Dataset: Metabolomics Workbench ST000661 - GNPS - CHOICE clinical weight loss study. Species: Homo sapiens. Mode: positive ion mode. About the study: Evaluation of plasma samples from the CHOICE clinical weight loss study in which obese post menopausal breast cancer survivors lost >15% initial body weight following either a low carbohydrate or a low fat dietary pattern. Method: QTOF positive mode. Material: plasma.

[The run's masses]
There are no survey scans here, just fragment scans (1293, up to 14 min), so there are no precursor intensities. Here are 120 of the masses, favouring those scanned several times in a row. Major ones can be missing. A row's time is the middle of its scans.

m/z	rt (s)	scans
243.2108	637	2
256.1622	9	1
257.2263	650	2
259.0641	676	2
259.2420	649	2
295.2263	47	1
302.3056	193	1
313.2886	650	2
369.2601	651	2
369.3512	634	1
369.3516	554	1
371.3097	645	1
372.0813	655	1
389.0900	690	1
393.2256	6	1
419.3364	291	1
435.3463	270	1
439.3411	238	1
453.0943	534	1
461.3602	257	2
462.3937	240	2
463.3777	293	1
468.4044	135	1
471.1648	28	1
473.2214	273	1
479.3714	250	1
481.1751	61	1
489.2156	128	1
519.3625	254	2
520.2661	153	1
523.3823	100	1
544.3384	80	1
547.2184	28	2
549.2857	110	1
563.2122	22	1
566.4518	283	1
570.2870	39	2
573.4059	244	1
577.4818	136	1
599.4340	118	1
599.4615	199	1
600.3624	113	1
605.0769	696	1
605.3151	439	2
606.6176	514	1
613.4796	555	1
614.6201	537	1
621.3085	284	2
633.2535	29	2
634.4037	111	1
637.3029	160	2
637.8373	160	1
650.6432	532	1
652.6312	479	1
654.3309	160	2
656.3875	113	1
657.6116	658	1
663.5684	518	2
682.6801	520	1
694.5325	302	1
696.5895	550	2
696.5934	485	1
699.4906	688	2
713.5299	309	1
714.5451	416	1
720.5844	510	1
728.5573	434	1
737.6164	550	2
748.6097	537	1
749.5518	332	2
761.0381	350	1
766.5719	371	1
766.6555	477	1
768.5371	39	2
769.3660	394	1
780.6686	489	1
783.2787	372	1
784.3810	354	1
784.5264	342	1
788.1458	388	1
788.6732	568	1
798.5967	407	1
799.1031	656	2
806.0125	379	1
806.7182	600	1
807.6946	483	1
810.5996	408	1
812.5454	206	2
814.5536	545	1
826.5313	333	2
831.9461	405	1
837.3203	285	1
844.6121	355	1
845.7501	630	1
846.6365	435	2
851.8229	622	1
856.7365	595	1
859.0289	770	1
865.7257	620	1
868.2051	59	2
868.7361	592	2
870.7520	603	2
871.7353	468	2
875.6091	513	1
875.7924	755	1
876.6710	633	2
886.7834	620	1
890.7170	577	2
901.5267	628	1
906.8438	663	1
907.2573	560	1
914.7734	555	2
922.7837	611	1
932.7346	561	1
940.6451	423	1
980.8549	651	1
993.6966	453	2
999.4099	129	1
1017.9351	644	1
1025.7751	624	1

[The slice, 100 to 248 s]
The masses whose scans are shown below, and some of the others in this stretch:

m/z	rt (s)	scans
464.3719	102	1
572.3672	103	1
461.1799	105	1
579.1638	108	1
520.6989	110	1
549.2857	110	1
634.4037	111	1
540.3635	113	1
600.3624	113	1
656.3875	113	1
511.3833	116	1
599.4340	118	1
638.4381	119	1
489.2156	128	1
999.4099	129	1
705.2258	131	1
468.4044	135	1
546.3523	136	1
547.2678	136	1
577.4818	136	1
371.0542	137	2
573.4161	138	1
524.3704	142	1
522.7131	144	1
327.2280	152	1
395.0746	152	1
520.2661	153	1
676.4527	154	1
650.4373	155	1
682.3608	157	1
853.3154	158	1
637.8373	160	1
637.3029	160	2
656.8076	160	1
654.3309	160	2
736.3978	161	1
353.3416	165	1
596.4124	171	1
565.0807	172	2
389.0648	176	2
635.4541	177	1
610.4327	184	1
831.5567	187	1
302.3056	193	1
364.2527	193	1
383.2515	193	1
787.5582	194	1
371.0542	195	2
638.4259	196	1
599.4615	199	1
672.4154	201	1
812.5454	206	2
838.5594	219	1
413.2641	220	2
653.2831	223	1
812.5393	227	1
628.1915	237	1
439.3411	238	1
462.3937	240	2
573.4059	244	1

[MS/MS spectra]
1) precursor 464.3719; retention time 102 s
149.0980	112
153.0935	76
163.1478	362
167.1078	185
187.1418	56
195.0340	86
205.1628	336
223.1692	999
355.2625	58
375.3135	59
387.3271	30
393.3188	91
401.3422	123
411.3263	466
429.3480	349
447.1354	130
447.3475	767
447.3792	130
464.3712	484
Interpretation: Composition C28H50NO4+; not identified further.
Peak assignments:
163.1478 C12H19+
223.1692 C14H23O2+
401.3422 C27H45O2+ (CH5NO2 lost)
411.3263 C28H43O2+ (2 H2O + NH3 lost)
447.3475 C28H47O4+ (NH3 lost)
464.3712 precursor

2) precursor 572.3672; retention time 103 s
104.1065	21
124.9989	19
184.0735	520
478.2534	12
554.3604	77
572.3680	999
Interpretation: LPC 22:4, C30H54NO7P, [M+H]+; lysophosphatidylcholine by its class-specific fragments.
Peak assignments:
184.0735 C5H15NO4P+
554.3604 C30H53NO6P+ (H2O lost)
572.3680 precursor

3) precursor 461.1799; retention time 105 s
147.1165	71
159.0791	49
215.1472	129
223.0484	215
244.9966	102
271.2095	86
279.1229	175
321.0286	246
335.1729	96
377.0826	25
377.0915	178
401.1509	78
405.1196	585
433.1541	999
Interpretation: Mass differences fit C4H8 to 405.1196. Small ions: 147.1165 C11H15+.

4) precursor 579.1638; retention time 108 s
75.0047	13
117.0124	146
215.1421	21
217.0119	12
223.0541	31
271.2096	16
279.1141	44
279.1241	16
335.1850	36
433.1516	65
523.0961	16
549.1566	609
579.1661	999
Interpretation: Mass differences fit CH2O to 549.1566. Ranked ion formulas (unconfirmed): C26H31N2O11S+, score 0.11.

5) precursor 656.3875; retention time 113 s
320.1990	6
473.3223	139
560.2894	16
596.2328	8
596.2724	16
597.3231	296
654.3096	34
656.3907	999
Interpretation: Tentative composition C32H60NNaO9P+. This scan alone may not settle the call.

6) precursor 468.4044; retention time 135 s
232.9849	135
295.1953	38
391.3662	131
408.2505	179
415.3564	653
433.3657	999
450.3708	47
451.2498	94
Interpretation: C28H54NO4+; most likely C28H50O4 as [M+NH4]+. No structure assigned.
Peak assignments:
415.3564 C28H47O2+ (2 H2O + NH3 lost)
433.3657 C28H49O3+ (H2O + NH3 lost)

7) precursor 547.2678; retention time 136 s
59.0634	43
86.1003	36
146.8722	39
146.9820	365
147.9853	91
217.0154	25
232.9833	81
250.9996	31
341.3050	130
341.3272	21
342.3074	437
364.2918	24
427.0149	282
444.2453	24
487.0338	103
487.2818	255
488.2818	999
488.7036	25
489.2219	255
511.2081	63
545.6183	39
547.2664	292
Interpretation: Tentative composition C25H45N2O7P2+. Another ion of the same compound would help confirm this.

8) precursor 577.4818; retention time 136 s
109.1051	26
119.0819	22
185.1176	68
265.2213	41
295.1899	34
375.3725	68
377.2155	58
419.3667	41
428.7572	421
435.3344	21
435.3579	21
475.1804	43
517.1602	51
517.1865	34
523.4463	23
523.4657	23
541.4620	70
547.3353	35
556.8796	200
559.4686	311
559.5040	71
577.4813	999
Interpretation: Tentative composition C36H65O5+.

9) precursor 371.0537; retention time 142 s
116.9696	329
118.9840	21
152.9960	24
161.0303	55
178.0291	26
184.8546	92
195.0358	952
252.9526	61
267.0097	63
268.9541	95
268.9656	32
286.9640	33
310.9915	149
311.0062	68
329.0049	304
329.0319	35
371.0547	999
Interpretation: Reads as metal adduct ion.

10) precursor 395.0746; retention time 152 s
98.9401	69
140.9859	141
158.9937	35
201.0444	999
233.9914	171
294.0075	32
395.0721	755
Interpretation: Ranked ion formulas (unconfirmed): C16H16ClN4O6+, score 0.10.

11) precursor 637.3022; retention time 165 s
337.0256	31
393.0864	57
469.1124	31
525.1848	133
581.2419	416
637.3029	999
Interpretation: Tentative composition C33H51O8P2+. Another ion of the same compound would help confirm this.
Peak assignments:
393.0864 C15H23O8P2+
581.2419 C29H43O8P2+ (C4H8 lost)
637.3029 precursor

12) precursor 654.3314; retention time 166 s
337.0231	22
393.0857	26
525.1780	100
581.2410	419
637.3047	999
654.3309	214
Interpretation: Tentatively CC(C)(C)c1ccc(OP2(=O)OCC3(CO2)COP(=O)(Oc2ccc(C(C)(C)C)cc2C(C)(C)C)OC3)c(C(C)(C)C)c1 (C33H50O8P2, [M+NH4]+).
Possible structures for C33H50O8P2 [M+NH4]+ (probability):
CC(C)(C)c1ccc(OP2(=O)OCC3(CO2)COP(=O)(Oc2ccc(C(C)(C)C)cc2C(C)(C)C)OC3)c(C(C)(C)C)c1 63%
something else 37%
Peak assignments:
525.1780 C25H35O8P2+
581.2410 C29H43O8P2+ (C4H11N lost)
637.3047 C33H51O8P2+ (NH3 lost)
654.3309 precursor

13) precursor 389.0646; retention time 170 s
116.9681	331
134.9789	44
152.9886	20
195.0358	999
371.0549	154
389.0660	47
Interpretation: The ion at 195.0358 would be the monomer if this is a proton-bound dimer. Mass differences fit H2O to 371.0549.

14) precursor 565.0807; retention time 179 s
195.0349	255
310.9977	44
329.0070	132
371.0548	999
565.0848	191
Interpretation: Ranked ion formulas (unconfirmed): C16H27N2O16P2+, score 0.19.

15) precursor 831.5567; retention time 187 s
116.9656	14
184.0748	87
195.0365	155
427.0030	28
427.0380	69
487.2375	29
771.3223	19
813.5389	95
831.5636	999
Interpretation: Tentative composition C44H81NO11P+. The selected precursor is its M+1 isotope peak.

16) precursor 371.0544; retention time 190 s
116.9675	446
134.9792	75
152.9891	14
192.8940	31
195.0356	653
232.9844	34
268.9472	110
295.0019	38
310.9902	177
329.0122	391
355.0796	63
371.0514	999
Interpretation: Reads as metal adduct ion.

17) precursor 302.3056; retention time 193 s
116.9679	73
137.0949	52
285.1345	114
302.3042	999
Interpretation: Tentative composition C18H40NO2+.

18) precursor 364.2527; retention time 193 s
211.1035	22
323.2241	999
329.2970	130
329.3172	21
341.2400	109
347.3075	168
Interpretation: Ranked ion formulas (unconfirmed): C18H38NO4S+, score 0.09.

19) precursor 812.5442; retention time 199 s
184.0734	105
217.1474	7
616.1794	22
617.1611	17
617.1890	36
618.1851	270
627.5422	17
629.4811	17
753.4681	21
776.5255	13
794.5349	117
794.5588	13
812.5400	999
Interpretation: Tentative composition C44H79NO10P+. This scan alone may not settle the call.

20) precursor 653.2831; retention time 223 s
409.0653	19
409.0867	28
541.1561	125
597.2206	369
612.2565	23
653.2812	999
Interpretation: C36H40F3N2O6+ fits the precursor's mass; [M+H]+ of C36H39F3N2O6. Structure not assigned.
Peak assignments:
409.0867 C23H15F2O5+
541.1561 C28H24F3N2O6+
597.2206 C32H32F3N2O6+ (C4H8 lost)
612.2565 C34H37F3NO6+ (C2H3N lost)
653.2812 precursor

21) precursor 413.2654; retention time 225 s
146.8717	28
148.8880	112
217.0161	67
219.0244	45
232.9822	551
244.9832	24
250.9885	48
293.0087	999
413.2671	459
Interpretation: Tentative composition C24H38NaO4+. Some main peaks are unassigned, so the spectrum may be mixed.

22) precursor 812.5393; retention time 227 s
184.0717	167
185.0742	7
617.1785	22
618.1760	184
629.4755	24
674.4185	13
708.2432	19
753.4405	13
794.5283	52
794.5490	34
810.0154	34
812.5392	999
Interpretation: Composition C44H79NO10P+; not identified further.

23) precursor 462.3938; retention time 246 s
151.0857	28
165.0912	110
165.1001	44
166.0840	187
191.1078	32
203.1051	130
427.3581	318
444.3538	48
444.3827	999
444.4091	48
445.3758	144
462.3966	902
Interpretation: Composition C29H52NO3+; not identified further. This scan alone may not settle the call.
Peak assignments:
165.0912 C10H13O2+
427.3581 C29H47O2+ (H2O + NH3 lost)
444.3827 C29H50NO2+ (H2O lost)
462.3966 precursor

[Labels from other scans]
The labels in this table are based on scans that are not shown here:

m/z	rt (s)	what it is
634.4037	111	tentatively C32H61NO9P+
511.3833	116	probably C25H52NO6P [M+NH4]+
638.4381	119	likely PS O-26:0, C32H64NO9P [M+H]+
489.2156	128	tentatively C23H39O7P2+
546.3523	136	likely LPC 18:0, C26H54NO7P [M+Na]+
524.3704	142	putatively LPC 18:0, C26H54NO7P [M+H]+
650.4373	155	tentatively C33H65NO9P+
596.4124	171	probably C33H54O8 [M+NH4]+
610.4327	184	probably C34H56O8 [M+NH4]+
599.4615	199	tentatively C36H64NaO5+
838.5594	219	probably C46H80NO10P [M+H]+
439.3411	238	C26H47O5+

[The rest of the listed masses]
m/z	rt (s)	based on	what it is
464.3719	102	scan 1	C28H50NO4+
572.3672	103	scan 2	LPC 22:4, C30H54NO7P [M+H]+
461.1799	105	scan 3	no label
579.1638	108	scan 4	no label
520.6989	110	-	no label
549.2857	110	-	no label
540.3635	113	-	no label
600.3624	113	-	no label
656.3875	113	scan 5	tentatively C32H60NNaO9P+
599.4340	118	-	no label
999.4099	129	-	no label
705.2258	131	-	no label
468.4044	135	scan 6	probably C28H50O4 [M+NH4]+
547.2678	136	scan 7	tentatively C25H45N2O7P2+
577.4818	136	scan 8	tentatively C36H65O5+
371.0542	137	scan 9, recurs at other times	probably a metal adduct ion (perhaps background, or a peak's tail)
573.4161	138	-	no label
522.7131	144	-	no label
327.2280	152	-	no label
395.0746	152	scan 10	no label
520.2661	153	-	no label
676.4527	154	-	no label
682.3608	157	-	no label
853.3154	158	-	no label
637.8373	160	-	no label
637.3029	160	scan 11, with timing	probably [M+H]+ of the molecule that gives 654.3309 (C33H50O8P2), usually a lab contaminant
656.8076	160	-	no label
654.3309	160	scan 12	tentatively CC(C)(C)c1ccc(OP2(=O)OCC3(CO2)COP(=O)(Oc2ccc(C(C)(C)C)cc2C(C)(C)C)OC3)c(C(C)(C)C)c1, C33H50O8P2 [M+NH4]+, usually a lab contaminant
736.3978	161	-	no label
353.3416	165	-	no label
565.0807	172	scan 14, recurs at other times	no label (perhaps background, or a peak's tail)
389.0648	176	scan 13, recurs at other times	no label (perhaps background, or a peak's tail)
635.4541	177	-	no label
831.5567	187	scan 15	perhaps an isotope peak of C44H81NO11P+
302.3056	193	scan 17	tentatively C18H40NO2+
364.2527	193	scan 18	no label
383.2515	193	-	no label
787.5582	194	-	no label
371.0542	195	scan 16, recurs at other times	probably a metal adduct ion (perhaps background, or a peak's tail)
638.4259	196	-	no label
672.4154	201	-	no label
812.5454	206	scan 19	tentatively C44H79NO10P+
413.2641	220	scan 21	tentatively C24H38NaO4+ (the spectrum may be mixed)
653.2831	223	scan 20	probably C36H39F3N2O6 [M+H]+
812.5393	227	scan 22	probably C44H79NO10P+
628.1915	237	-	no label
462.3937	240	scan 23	probably C29H52NO3+
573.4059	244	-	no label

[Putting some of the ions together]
- At 160 s, 2 masses probably come from one molecule, tentatively CC(C)(C)c1ccc(OP2(=O)OCC3(CO2)COP(=O)(Oc2ccc(C(C)(C)C)cc2C(C)(C)C)OC3)c(C(C)(C)C)c1 (C33H50O8P2), usually a lab contaminant: 654.3309 [M+NH4]+ and 637.3029 [M+H]+.